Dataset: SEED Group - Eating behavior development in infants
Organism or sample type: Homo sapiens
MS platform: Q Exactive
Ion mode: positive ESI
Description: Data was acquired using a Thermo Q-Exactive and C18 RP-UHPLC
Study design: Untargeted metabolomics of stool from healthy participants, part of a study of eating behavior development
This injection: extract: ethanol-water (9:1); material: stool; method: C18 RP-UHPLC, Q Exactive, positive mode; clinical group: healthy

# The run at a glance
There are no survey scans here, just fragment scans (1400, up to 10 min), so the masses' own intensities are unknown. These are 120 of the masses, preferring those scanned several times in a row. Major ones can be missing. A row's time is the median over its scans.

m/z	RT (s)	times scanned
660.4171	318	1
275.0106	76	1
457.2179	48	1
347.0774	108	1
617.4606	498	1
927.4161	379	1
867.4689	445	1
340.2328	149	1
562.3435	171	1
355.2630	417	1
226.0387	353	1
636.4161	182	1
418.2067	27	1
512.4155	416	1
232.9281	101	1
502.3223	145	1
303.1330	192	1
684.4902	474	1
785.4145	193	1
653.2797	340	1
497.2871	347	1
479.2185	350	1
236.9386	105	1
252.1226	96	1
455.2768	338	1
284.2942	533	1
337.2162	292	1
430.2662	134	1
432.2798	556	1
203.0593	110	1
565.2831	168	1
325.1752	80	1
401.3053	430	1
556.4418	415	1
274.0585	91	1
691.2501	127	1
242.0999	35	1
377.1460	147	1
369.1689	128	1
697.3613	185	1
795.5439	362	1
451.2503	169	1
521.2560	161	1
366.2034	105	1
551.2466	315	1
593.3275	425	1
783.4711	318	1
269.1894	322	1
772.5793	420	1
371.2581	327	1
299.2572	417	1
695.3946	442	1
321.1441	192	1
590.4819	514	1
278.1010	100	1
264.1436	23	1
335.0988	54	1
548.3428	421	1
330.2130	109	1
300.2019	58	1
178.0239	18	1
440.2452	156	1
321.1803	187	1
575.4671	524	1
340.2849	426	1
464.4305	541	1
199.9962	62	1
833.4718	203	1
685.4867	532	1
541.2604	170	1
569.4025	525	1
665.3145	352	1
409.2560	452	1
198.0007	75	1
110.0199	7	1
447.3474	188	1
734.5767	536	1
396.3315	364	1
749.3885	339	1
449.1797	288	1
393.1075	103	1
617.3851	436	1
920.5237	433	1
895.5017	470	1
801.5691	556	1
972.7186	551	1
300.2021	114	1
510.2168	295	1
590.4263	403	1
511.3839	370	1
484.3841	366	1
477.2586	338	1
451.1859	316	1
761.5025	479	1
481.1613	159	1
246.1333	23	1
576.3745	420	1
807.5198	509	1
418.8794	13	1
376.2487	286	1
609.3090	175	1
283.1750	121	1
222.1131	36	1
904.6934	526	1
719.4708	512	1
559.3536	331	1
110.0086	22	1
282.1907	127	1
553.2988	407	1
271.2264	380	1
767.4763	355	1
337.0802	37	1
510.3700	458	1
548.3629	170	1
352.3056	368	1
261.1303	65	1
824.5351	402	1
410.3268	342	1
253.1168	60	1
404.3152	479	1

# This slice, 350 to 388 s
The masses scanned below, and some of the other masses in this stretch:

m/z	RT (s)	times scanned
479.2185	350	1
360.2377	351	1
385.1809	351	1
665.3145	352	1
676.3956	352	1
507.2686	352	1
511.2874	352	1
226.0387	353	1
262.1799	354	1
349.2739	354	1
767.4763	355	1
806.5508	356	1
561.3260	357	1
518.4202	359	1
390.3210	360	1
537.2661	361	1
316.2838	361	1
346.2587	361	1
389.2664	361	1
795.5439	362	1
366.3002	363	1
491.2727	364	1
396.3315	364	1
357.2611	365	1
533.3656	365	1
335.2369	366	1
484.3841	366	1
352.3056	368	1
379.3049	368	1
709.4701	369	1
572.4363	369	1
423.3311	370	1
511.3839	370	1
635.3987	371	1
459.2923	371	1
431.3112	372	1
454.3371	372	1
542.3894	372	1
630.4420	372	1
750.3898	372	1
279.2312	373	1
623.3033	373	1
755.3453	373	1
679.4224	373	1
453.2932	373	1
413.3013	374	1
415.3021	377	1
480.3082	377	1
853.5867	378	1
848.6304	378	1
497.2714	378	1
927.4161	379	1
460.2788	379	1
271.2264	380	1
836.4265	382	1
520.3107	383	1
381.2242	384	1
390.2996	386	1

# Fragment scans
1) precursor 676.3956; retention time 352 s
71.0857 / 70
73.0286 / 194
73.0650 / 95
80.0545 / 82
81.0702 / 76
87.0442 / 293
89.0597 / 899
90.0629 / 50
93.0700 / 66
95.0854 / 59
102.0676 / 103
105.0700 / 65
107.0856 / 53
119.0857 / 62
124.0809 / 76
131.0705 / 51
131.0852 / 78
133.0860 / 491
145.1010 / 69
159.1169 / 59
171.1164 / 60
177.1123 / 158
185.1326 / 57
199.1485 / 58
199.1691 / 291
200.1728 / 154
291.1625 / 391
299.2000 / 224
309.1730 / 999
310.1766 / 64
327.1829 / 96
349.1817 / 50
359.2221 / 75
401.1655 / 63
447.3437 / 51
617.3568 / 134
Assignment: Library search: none. No formula scored well. By mass alone: 171.1164 C13H15+, 159.1169 C12H15+, 145.1010 C11H13+, 131.0852 C10H11+, 131.0705 C6H11O3+, 119.0857 C9H11+, 107.0856 C8H11+, 105.0700 C8H9+, 95.0854 C7H11+, 93.0700 C7H9+, 89.0597 C4H9O2+, 87.0442 C4H7O2+, 81.0702 C6H9+, 73.0650 C4H9O+, 73.0286 C3H5O2+, 71.0857 C5H11+. Commonly read as 89.0597 (polyethylene glycol unit), though other structures fit.

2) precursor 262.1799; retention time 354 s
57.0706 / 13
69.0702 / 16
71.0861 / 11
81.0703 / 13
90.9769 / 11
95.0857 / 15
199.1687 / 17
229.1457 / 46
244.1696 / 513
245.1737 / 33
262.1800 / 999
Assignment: Ion C16H24NO2+, likely [M+H]+ of C16H23NO2; structure open.
Peak formulas, by exact mass:
- 262.1800 precursor
- 244.1696 C16H22NO+ (H2O lost)

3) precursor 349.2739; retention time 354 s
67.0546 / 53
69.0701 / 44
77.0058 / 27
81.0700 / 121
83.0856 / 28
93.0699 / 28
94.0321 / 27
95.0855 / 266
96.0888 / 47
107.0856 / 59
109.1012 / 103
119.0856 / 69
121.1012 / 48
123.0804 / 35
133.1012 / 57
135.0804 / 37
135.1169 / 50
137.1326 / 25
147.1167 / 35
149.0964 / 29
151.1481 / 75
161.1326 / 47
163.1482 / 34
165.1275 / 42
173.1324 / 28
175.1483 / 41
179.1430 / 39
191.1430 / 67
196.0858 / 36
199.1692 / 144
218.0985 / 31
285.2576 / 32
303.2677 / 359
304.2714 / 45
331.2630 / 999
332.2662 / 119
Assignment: Ion formula C22H37O3+; adduct and structure open.
Candidates for C22H36O3 [M+H]+, with the chance of each:
- 0.06 CC=Cc1oc(CCCCCCCCCCCCC(=O)O)c(C)c1C (in silico)
- 0.06 CCCC=Cc1oc(CCCCCCCCCCC(=O)O)c(C)c1C
- 0.88 none of these
Peak formulas, by exact mass:
- 331.2630 C22H35O2+ (H2O lost)
- 303.2677 C21H35O+ (CH2O2 lost)
- 199.1692 C12H23O2+
- 191.1430 C13H19O+
- 175.1483 C13H19+
- 165.1275 C11H17O+
- 161.1326 C12H17+
- 151.1481 C11H19+
- 135.1169 C10H15+
- 121.1012 C9H13+
- 119.0856 C9H11+
- 109.1012 C8H13+
- 107.0856 C8H11+
- 95.0855 C7H11+
- 81.0700 C6H9+
- 69.0701 C5H9+
- 67.0546 C5H7+

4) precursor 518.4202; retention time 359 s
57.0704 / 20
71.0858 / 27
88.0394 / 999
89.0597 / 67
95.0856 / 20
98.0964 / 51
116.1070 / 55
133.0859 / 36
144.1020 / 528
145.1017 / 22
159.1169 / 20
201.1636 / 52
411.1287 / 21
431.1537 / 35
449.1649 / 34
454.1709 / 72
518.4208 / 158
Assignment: Ion formula probably C32H56NO4+.
Peak formulas, by exact mass:
- 518.4208 precursor
- 201.1636 C15H21+
- 144.1020 C7H14NO2+
- 116.1070 C6H14NO+
- 98.0964 C6H12N+
- 88.0394 C3H6NO2+

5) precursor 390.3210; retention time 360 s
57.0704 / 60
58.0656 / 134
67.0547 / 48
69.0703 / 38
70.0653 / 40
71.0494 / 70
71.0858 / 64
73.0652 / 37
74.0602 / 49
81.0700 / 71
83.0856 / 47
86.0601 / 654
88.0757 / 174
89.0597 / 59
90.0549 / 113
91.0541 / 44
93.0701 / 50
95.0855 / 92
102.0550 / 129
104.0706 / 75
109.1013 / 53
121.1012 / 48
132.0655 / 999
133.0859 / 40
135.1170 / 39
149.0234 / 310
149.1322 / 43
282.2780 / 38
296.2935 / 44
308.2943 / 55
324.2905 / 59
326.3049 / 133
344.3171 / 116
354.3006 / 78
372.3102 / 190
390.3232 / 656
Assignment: Ion C21H44NO5+, likely [M+H]+ of C21H43NO5; structure open.
Peak formulas, by exact mass:
- 390.3232 precursor
- 372.3102 C21H42NO4+ (H2O lost)
- 354.3006 C21H40NO3+ (2 H2O lost)
- 344.3171 C20H42NO3+ (CH2O2 lost)
- 326.3049 C20H40NO2+ (CH2O2 + H2O lost)
- 324.2905 C20H38NO2+
- 308.2943 C20H38NO+
- 296.2935 C19H38NO+ (C2H6O4 lost)
- 149.1322 C11H17+
- 132.0655 C5H10NO3+
- 121.1012 C9H13+
- 109.1013 C8H13+
- 104.0706 C4H10NO2+
- 102.0550 C4H8NO2+
- 95.0855 C7H11+
- 93.0701 C7H9+
- 91.0541 C7H7+
- 90.0549 C3H8NO2+
- 88.0757 C4H10NO+
- 86.0601 C4H8NO+
- 83.0856 C6H11+
- 81.0700 C6H9+
- 74.0602 C3H8NO+
- 71.0858 C5H11+
- 71.0494 C4H7O+
- 70.0653 C4H8N+
- 67.0547 C5H7+
- 58.0656 C3H8N+
- 57.0704 C4H9+

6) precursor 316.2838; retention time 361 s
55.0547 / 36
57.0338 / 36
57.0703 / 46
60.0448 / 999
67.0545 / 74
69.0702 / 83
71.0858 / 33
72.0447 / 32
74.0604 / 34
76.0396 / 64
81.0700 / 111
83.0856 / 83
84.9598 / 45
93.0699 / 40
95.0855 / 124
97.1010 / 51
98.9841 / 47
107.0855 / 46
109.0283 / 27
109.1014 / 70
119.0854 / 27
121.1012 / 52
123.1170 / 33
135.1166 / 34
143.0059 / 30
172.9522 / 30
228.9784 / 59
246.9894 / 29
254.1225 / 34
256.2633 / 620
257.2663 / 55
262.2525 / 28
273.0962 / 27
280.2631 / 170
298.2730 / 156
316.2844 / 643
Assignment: Ion C18H38NO3+, likely [M+H]+ of C18H37NO3; structure open.
Peak formulas, by exact mass:
- 316.2844 precursor
- 298.2730 C18H36NO2+ (H2O lost)
- 280.2631 C18H34NO+ (2 H2O lost)
- 256.2633 C16H34NO+ (C2H4O2 lost)
- 121.1012 C9H13+
- 109.1014 C8H13+
- 107.0855 C8H11+
- 97.1010 C7H13+
- 95.0855 C7H11+
- 93.0699 C7H9+
- 83.0856 C6H11+
- 81.0700 C6H9+
- 76.0396 C2H6NO2+
- 69.0702 C5H9+
- 67.0545 C5H7+
- 60.0448 C2H6NO+
- 57.0703 C4H9+

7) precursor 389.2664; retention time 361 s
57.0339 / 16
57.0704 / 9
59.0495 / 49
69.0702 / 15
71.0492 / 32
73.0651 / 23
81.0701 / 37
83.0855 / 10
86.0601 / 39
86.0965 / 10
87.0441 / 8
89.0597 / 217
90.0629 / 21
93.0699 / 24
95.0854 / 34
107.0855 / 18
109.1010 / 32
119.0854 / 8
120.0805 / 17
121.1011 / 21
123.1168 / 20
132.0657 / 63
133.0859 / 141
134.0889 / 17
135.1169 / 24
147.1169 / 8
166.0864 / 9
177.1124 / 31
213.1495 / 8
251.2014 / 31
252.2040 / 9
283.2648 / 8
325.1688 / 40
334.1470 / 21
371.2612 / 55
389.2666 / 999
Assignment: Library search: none. No formula scored well. By mass alone: 135.1169 C10H15+, 132.0657 C5H10NO3+, 123.1168 C9H15+, 121.1011 C9H13+, 120.0805 C8H10N+, 109.1010 C8H13+, 107.0855 C8H11+, 95.0854 C7H11+, 93.0699 C7H9+, 89.0597 C4H9O2+, 86.0601 C4H8NO+, 81.0701 C6H9+, 73.0651 C4H9O+, 71.0492 C4H7O+, 69.0702 C5H9+, 59.0495 C3H7O+, 57.0339 C3H5O+. Commonly read as 89.0597 (polyethylene glycol unit), though other structures fit.

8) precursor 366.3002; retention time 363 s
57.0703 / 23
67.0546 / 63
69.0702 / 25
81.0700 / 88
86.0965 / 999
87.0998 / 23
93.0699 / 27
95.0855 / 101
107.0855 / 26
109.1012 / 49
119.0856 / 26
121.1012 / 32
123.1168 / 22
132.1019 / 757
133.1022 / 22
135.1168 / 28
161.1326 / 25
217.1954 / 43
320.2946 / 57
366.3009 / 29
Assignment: [M+H]+ of FA 16:2 amide of leucine, C22H39NO3; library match, given at the level the spectrum supports. Belongs to N-acyl amide.
Peak formulas, by exact mass:
- 366.3009 precursor
- 320.2946 C21H38NO+ (CH2O2 lost)
- 217.1954 C16H25+
- 161.1326 C12H17+
- 135.1168 C10H15+
- 132.1019 C6H14NO2+
- 123.1168 C9H15+
- 121.1012 C9H13+
- 119.0856 C9H11+
- 109.1012 C8H13+
- 107.0855 C8H11+
- 95.0855 C7H11+
- 93.0699 C7H9+
- 86.0965 C5H12N+
- 81.0700 C6H9+
- 69.0702 C5H9+
- 67.0546 C5H7+
- 57.0703 C4H9+

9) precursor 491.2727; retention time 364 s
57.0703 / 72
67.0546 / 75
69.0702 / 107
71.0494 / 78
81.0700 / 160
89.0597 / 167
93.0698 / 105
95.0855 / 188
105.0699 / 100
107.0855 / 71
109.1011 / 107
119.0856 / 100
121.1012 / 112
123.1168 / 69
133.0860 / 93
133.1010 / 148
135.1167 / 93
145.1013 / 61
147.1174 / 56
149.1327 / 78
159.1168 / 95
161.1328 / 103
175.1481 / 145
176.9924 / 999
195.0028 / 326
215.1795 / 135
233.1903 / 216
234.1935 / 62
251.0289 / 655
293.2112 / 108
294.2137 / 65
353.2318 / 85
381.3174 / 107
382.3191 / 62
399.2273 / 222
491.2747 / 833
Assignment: Tentatively the lipid LPG O-16:1 (C22H45O8P, [M+Na]+). Another ion of the same compound would help confirm this.
Peak formulas, by exact mass:
- 491.2747 precursor
- 399.2273 C19H37NaO5P+ (C3H8O3 lost)
- 353.2318 C20H33O5+
- 251.0289 C6H13NaO7P+
- 233.1903 C16H25O+
- 215.1795 C16H23+
- 195.0028 C3H9NaO6P+
- 176.9924 C3H7NaO5P+
- 175.1481 C13H19+
- 161.1328 C12H17+
- 159.1168 C12H15+
- 149.1327 C11H17+
- 147.1174 C11H15+
- 145.1013 C11H13+
- 135.1167 C10H15+
- 123.1168 C9H15+
- 121.1012 C9H13+
- 119.0856 C9H11+
- 109.1011 C8H13+
- 107.0855 C8H11+
- 105.0699 C8H9+
- 95.0855 C7H11+
- 93.0698 C7H9+
- 89.0597 C4H9O2+
- 81.0700 C6H9+
- 71.0494 C4H7O+
- 69.0702 C5H9+
- 67.0546 C5H7+
- 57.0703 C4H9+

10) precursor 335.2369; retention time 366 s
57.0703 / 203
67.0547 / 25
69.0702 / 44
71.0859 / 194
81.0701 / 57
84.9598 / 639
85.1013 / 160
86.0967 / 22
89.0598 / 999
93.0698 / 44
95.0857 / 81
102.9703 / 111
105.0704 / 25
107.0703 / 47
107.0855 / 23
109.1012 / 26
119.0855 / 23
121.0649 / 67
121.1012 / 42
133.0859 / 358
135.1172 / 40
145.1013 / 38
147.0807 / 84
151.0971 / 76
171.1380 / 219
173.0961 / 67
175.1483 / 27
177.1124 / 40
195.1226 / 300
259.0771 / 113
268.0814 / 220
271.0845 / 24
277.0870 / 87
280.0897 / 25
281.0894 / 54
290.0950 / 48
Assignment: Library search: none. No formula scored well. By mass alone: 171.1380 C10H19O2+, 121.0649 C8H9O+, 95.0857 C7H11+, 89.0598 C4H9O2+, 85.1013 C6H13+, 81.0701 C6H9+, 71.0859 C5H11+, 57.0703 C4H9+. Commonly read as 89.0598 (polyethylene glycol unit), though other structures fit.

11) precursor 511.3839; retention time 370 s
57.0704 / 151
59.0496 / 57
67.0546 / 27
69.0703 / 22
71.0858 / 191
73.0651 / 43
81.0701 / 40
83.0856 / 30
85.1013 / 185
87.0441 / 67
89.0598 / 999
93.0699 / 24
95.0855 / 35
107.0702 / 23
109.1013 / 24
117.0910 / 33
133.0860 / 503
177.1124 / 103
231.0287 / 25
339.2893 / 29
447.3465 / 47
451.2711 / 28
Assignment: Ion C26H55O9+, likely [M+H]+ of C26H54O9; structure open. Likely class: Organooxygen compounds.
Candidates for C26H54O9 [M+H]+, with the chance of each:
- 0.43 CCCCCCCCCCOCCOCCOCCOCCOCCOCCOCCOCCO
- 0.57 none of these
Peak formulas, by exact mass:
- 177.1124 C8H17O4+
- 89.0598 C4H9O2+
- 87.0441 C4H7O2+
- 85.1013 C6H13+
- 73.0651 C4H9O+
- 71.0858 C5H11+
- 59.0496 C3H7O+
- 57.0704 C4H9+

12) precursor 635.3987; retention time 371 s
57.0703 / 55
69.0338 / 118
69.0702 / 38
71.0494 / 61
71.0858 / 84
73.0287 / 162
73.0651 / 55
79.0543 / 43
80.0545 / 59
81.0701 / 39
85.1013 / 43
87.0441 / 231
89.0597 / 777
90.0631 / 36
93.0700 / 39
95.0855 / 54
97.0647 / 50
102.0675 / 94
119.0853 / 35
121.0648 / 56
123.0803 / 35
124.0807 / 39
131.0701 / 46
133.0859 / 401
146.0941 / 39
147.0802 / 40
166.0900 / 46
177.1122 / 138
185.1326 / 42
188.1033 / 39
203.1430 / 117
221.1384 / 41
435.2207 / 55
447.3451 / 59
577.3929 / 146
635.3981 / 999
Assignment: [M+Na]+ of C30H60O12; a weak lead is CCCCCCCCCCOCCOCCOCCOCCOCCOCCOCCOCCOCCOCC(=O)O or something close to it. Another ion of the same compound would help confirm this.
Peak formulas, by exact mass:
- 635.3981 precursor
- 447.3451 C28H47O4+
- 435.2207 C18H36NaO10+
- 221.1384 C10H21O5+
- 203.1430 C14H19O+
- 185.1326 C14H17+
- 177.1122 C8H17O4+
- 147.0802 C10H11O+
- 131.0701 C6H11O3+
- 123.0803 C8H11O+
- 121.0648 C8H9O+
- 119.0853 C9H11+
- 97.0647 C6H9O+
- 95.0855 C7H11+
- 93.0700 C7H9+
- 89.0597 C4H9O2+
- 87.0441 C4H7O2+
- 85.1013 C6H13+
- 81.0701 C6H9+
- 79.0543 C6H7+
- 73.0651 C4H9O+
- 73.0287 C3H5O2+
- 71.0858 C5H11+
- 71.0494 C4H7O+
- 69.0702 C5H9+
- 69.0338 C4H5O+
- 57.0703 C4H9+

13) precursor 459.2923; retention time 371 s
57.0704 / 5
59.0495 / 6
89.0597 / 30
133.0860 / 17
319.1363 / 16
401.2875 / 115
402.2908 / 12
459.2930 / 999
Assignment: [M+Na]+ of C22H44O8; a weak lead is CCCCCCCCCCOCCOCCOCCOCCOCCOCC(=O)O or something close to it.
Peak formulas, by exact mass:
- 459.2930 precursor
- 401.2875 C20H42NaO6+ (C2H2O2 lost)
- 319.1363 C12H24NaO8+
- 89.0597 C4H9O2+
- 59.0495 C3H7O+
- 57.0704 C4H9+

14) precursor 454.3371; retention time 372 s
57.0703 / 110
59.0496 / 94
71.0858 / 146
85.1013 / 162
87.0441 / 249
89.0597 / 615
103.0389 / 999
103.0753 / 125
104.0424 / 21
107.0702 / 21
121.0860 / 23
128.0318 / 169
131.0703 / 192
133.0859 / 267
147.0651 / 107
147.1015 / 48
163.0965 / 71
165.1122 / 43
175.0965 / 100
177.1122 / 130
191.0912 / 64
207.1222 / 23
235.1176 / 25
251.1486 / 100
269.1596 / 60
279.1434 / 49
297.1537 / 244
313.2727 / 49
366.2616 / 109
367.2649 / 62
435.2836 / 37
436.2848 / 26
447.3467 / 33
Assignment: Comes out with scan 13, and together they fit one molecule, C22H44O8, as [M+Na]+ there and [M+NH4]+ here. So this ion is probably C22H48NO8+.
Candidates for C22H44O8 [M+NH4]+, with the chance of each:
- 0.10 CCCCCCCCCCOCCOCCOCCOCCOCCOCC(=O)O
- 0.03 CCCCCCCCCCOC(=O)COCCOCCOCCOCCOCCO (in silico)
- 0.87 none of these
Peak formulas, by exact mass:
- 313.2727 C19H37O3+
- 297.1537 C12H25O8+
- 269.1596 C11H25O7+
- 251.1486 C11H23O6+
- 191.0912 C8H15O5+
- 177.1122 C8H17O4+
- 175.0965 C8H15O4+
- 165.1122 C7H17O4+
- 163.0965 C7H15O4+
- 147.1015 C7H15O3+
- 147.0651 C6H11O4+
- 131.0703 C6H11O3+
- 103.0753 C5H11O2+
- 103.0389 C4H7O3+
- 89.0597 C4H9O2+
- 87.0441 C4H7O2+
- 85.1013 C6H13+
- 71.0858 C5H11+
- 59.0496 C3H7O+
- 57.0703 C4H9+

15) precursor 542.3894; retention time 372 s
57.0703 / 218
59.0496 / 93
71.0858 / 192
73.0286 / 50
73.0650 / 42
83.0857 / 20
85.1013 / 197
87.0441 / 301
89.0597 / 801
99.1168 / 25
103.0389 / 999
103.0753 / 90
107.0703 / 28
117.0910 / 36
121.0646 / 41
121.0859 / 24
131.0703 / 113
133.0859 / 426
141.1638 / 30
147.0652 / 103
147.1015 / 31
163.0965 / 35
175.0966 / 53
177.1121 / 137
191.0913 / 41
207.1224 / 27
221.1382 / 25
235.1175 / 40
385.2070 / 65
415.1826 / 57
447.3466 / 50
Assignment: [M+NH4]+ of C26H52O10; probably CCCCCCCCCCOCCOCCOCCOCCOCCOCCOCCOCC(=O)O or a near isomer. Likely class: Carboxylic acids and derivatives.
Peak formulas, by exact mass:
- 385.2070 C16H33O10+
- 235.1175 C10H19O6+
- 191.0913 C8H15O5+
- 177.1121 C8H17O4+
- 175.0966 C8H15O4+
- 147.0652 C6H11O4+
- 131.0703 C6H11O3+
- 121.0646 C8H9O+
- 103.0753 C5H11O2+
- 103.0389 C4H7O3+
- 89.0597 C4H9O2+
- 87.0441 C4H7O2+
- 85.1013 C6H13+
- 73.0650 C4H9O+
- 73.0286 C3H5O2+
- 71.0858 C5H11+
- 59.0496 C3H7O+
- 57.0703 C4H9+

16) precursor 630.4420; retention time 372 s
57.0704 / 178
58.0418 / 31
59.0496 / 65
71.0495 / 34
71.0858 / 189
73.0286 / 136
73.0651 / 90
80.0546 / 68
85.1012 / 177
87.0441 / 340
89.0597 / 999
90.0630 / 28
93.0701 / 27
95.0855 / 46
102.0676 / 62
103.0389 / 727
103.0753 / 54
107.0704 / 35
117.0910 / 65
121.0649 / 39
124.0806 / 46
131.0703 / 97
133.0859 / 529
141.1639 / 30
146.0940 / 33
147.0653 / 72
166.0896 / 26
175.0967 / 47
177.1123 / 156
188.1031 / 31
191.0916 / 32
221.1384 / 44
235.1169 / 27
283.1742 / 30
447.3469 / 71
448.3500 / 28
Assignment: Elutes with scan 12, and the two masses fit one molecule, C30H60O12, as [M+Na]+ there and [M+NH4]+ here. [M+NH4]+ of C30H60O12; a weak lead is CCCCCCCCCCOCCOCCOCCOCCOCCOCCOCCOCCOCCOCC(=O)O or something close to it.
Peak formulas, by exact mass:
- 221.1384 C10H21O5+
- 177.1123 C8H17O4+
- 175.0967 C8H15O4+
- 147.0653 C6H11O4+
- 131.0703 C6H11O3+
- 117.0910 C6H13O2+
- 103.0753 C5H11O2+
- 103.0389 C4H7O3+
- 95.0855 C7H11+
- 89.0597 C4H9O2+
- 87.0441 C4H7O2+
- 85.1012 C6H13+
- 73.0651 C4H9O+
- 73.0286 C3H5O2+
- 71.0858 C5H11+
- 59.0496 C3H7O+
- 57.0704 C4H9+

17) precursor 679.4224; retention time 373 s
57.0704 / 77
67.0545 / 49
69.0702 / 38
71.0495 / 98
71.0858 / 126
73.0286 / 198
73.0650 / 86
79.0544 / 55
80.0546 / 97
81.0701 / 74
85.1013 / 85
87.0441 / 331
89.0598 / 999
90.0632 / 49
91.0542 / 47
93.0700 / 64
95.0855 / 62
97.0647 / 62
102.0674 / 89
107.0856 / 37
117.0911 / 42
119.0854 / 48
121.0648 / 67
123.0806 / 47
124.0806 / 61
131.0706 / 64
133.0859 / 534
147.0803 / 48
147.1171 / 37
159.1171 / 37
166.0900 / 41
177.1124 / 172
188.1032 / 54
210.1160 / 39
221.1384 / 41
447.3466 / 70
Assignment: [M+Na]+ of C32H64O13; a weak lead is CCCCCCCCCCOCCOCCOCCOCCOCCOCCOCCOCCOCCOCCOCC(=O)O or something close to it. Another ion of the same compound would help confirm this.
Peak formulas, by exact mass:
- 221.1384 C10H21O5+
- 177.1124 C8H17O4+
- 147.0803 C10H11O+
- 131.0706 C6H11O3+
- 123.0806 C8H11O+
- 121.0648 C8H9O+
- 119.0854 C9H11+
- 117.0911 C6H13O2+
- 97.0647 C6H9O+
- 95.0855 C7H11+
- 93.0700 C7H9+
- 91.0542 C7H7+
- 89.0598 C4H9O2+
- 87.0441 C4H7O2+
- 85.1013 C6H13+
- 81.0701 C6H9+
- 79.0544 C6H7+
- 73.0650 C4H9O+
- 73.0286 C3H5O2+
- 71.0858 C5H11+
- 71.0495 C4H7O+
- 67.0545 C5H7+
- 57.0704 C4H9+

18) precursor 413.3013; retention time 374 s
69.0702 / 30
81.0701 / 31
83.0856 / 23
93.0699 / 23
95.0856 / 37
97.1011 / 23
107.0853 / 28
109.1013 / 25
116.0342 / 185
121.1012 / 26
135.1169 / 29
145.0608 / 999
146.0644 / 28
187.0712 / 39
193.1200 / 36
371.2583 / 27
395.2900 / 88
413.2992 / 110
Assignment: Precursor ion composition C22H41N2O5+; no structure assigned.
Peak formulas, by exact mass:
- 413.2992 precursor
- 395.2900 C22H39N2O4+ (H2O lost)
- 145.0608 C5H9N2O3+
- 116.0342 C4H6NO3+

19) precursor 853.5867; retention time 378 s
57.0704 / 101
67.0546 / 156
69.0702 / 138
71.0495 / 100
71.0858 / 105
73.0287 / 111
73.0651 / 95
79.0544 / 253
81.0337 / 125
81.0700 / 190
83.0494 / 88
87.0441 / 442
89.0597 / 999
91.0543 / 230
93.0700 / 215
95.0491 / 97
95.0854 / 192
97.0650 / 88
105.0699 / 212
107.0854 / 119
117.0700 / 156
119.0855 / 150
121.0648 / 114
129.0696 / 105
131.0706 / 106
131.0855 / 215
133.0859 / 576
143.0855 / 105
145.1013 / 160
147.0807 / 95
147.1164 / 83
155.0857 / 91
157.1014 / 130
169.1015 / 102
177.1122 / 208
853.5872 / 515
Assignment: [M+Na]+ of C42H86O15, probably CC(O)COC(C)COC(C)COC(C)COC(C)COC(C)COC(C)COC(C)COC(C)COC(C)COC(C)COC(C)COC(C)COC(C)CO. Likely class: Organooxygen compounds. Another ion of the same compound would help confirm this.
Peak formulas, by exact mass:
- 853.5872 precursor
- 177.1122 C8H17O4+
- 169.1015 C13H13+
- 157.1014 C12H13+
- 155.0857 C12H11+
- 147.1164 C11H15+
- 147.0807 C10H11O+
- 145.1013 C11H13+
- 143.0855 C11H11+
- 131.0855 C10H11+
- 131.0706 C6H11O3+
- 129.0696 C10H9+
- 121.0648 C8H9O+
- 119.0855 C9H11+
- 117.0700 C9H9+
- 107.0854 C8H11+
- 105.0699 C8H9+
- 97.0650 C6H9O+
- 95.0854 C7H11+
- 95.0491 C6H7O+
- 93.0700 C7H9+
- 91.0543 C7H7+
- 89.0597 C4H9O2+ from *COC(C)CO
- 87.0441 C4H7O2+
- 83.0494 C5H7O+
- 81.0700 C6H9+
- 81.0337 C5H5O+
- 79.0544 C6H7+
- 73.0651 C4H9O+
- 73.0287 C3H5O2+
- 71.0858 C5H11+
- 71.0495 C4H7O+
- 69.0702 C5H9+
- 67.0546 C5H7+
- 57.0704 C4H9+

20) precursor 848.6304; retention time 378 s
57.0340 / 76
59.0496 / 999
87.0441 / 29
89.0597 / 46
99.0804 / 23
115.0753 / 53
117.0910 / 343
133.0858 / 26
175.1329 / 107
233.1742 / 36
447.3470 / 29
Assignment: Appears at about the same time as scan 19, and together they fit one molecule, C42H86O15, as [M+Na]+ there and [M+NH4]+ here. [M+NH4]+ of C42H86O15, probably CC(O)COC(C)COC(C)COC(C)COC(C)COC(C)COC(C)COC(C)COC(C)COC(C)COC(C)COC(C)COC(C)COC(C)CO. Likely class: Organooxygen compounds.
Candidates for C42H86O15 [M+NH4]+, with the chance of each:
- 0.78 CC(O)COC(C)COC(C)COC(C)COC(C)COC(C)COC(C)COC(C)COC(C)COC(C)COC(C)COC(C)COC(C)COC(C)CO
- 0.22 none of these
Peak formulas, by exact mass:
- 175.1329 C9H19O3+
- 117.0910 C6H13O2+
- 115.0753 C6H11O2+
- 89.0597 C4H9O2+ from *COC(C)CO
- 59.0496 C3H7O+
- 57.0340 C3H5O+

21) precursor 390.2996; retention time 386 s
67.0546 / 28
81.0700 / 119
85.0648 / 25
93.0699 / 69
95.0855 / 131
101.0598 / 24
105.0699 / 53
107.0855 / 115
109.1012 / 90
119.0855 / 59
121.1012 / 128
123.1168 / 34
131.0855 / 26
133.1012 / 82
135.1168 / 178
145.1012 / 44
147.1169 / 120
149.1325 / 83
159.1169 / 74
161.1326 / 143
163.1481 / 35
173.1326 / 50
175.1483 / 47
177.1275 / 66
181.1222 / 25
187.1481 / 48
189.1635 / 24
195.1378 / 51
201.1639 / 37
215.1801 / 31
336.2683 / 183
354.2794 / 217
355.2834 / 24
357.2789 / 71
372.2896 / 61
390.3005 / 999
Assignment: Ion formula C24H40NO3+; adduct and structure open. Likely class: Steroids and steroid derivatives.
Peak formulas, by exact mass:
- 390.3005 precursor
- 372.2896 C24H38NO2+ (H2O lost)
- 354.2794 C24H36NO+ (2 H2O lost)
- 336.2683 C24H34N+ (3 H2O lost)
- 215.1801 C16H23+
- 201.1639 C15H21+
- 195.1378 C12H19O2+
- 189.1635 C14H21+
- 187.1481 C14H19+
- 181.1222 C11H17O2+
- 177.1275 C12H17O+
- 175.1483 C13H19+
- 173.1326 C13H17+
- 163.1481 C12H19+
- 161.1326 C12H17+
- 159.1169 C12H15+
- 149.1325 C11H17+
- 147.1169 C11H15+
- 145.1012 C11H13+
- 135.1168 C10H15+
- 131.0855 C10H11+
- 123.1168 C9H15+
- 121.1012 C9H13+
- 119.0855 C9H11+
- 109.1012 C8H13+
- 107.0855 C8H11+
- 105.0699 C8H9+
- 101.0598 C5H9O2+
- 95.0855 C7H11+
- 93.0699 C7H9+
- 85.0648 C5H9O+
- 81.0700 C6H9+
- 67.0546 C5H7+

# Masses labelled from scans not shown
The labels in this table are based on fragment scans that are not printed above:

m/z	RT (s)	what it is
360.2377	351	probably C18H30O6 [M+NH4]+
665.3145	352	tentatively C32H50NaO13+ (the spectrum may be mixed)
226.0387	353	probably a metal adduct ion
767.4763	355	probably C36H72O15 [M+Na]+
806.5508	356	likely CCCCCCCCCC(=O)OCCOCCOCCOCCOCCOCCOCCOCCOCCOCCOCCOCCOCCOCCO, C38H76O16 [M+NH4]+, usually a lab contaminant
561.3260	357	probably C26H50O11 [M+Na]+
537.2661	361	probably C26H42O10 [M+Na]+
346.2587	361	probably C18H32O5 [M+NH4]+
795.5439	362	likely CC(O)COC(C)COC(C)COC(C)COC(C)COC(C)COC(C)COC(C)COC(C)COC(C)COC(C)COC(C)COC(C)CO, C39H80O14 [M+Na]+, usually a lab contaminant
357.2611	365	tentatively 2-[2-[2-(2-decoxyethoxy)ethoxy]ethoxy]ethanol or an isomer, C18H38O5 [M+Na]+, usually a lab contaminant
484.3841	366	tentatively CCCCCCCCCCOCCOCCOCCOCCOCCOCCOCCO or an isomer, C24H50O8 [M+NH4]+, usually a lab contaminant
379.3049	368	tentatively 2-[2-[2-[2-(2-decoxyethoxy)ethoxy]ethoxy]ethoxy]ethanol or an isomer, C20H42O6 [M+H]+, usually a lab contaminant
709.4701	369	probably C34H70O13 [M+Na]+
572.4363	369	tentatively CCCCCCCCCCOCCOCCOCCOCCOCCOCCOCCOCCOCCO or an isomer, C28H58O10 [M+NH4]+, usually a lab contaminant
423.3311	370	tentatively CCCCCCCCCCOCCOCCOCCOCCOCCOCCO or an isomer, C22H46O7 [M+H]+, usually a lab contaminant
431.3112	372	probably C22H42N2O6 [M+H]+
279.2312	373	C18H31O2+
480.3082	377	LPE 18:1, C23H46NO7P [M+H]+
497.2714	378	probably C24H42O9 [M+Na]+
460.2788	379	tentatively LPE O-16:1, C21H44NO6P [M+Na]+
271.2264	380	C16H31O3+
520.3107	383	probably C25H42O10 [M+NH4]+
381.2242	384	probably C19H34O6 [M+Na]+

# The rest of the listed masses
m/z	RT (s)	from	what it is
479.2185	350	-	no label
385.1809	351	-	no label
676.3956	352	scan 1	no label
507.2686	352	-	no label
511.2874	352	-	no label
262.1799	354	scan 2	probably C16H23NO2 [M+H]+
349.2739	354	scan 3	C22H37O3+
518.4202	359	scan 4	tentatively C32H56NO4+
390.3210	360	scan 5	probably C21H43NO5 [M+H]+
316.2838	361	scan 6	probably C18H37NO3 [M+H]+
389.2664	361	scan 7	no label
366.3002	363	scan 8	putatively FA 16:2 amide of leucine, C22H39NO3 [M+H]+
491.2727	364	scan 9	tentatively LPG O-16:1, C22H45O8P [M+Na]+
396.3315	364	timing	probably [M+NH4]+ of the molecule that gives 379.3049 (C20H42O6), usually a lab contaminant
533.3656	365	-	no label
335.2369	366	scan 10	no label
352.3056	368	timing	probably [M+NH4]+ of the molecule that gives 357.2611 (C18H38O5), usually a lab contaminant
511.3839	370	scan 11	probably C26H54O9 [M+H]+, in a PEG-type series, so probably a contaminant
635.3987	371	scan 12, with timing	probably [M+Na]+ of the molecule that gives 630.4420 (C30H60O12), usually a lab contaminant
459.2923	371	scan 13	tentatively CCCCCCCCCCOCCOCCOCCOCCOCCOCC(=O)O or an isomer, C22H44O8 [M+Na]+, usually a lab contaminant
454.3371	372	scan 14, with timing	probably [M+NH4]+ of the molecule that gives 459.2923 (tentatively CCCCCCCCCCOCCOCCOCCOCCOCCOCC(=O)O or an isomer), usually a lab contaminant
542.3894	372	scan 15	likely CCCCCCCCCCOCCOCCOCCOCCOCCOCCOCCOCC(=O)O or an isomer, C26H52O10 [M+NH4]+, usually a lab contaminant
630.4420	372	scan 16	tentatively CCCCCCCCCCOCCOCCOCCOCCOCCOCCOCCOCCOCCOCC(=O)O or an isomer, C30H60O12 [M+NH4]+, usually a lab contaminant
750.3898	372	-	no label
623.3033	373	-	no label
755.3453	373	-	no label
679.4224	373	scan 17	tentatively CCCCCCCCCCOCCOCCOCCOCCOCCOCCOCCOCCOCCOCCOCC(=O)O or an isomer, C32H64O13 [M+Na]+, usually a lab contaminant
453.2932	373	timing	probably [M+Na]+ of the molecule that gives 431.3112 (C22H42N2O6)
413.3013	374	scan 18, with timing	probably [M+H-H2O]+ of the molecule that gives 431.3112 (C22H42N2O6)
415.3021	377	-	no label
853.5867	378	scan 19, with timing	probably [M+Na]+ of the molecule that gives 848.6304 (C42H86O15), usually a lab contaminant
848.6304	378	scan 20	likely CC(O)COC(C)COC(C)COC(C)COC(C)COC(C)COC(C)COC(C)COC(C)COC(C)COC(C)COC(C)COC(C)COC(C)CO, C42H86O15 [M+NH4]+, usually a lab contaminant
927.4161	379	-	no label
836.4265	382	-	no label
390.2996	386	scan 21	C24H40NO3+

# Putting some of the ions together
- At 365 s, 2 masses probably come from one molecule, tentatively 2-[2-[2-(2-decoxyethoxy)ethoxy]ethoxy]ethanol or an isomer (C18H38O5), usually a lab contaminant: 357.2611 [M+Na]+ and 352.3056 [M+NH4]+.
- At 368 s, 2 masses probably come from one molecule, tentatively 2-[2-[2-[2-(2-decoxyethoxy)ethoxy]ethoxy]ethoxy]ethanol or an isomer (C20H42O6), usually a lab contaminant: 379.3049 [M+H]+ and 396.3315 [M+NH4]+.
- At 371 s, 2 masses probably come from one molecule, tentatively CCCCCCCCCCOCCOCCOCCOCCOCCOCC(=O)O or an isomer (C22H44O8), usually a lab contaminant: 459.2923 [M+Na]+ and 454.3371 [M+NH4]+.
- At 372 s, 3 masses probably come from one molecule, C22H42N2O6: 431.3112 [M+H]+, 453.2932 [M+Na]+ and 413.3013 [M+H-H2O]+.
- At 372 s, 2 masses probably come from one molecule, tentatively CCCCCCCCCCOCCOCCOCCOCCOCCOCCOCCOCCOCCOCC(=O)O or an isomer (C30H60O12), usually a lab contaminant: 630.4420 [M+NH4]+ and 635.3987 [M+Na]+.
- At 378 s, 2 masses probably come from one molecule, likely CC(O)COC(C)COC(C)COC(C)COC(C)COC(C)COC(C)COC(C)COC(C)COC(C)COC(C)COC(C)COC(C)COC(C)CO (C42H86O15), usually a lab contaminant: 848.6304 [M+NH4]+ and 853.5867 [M+Na]+.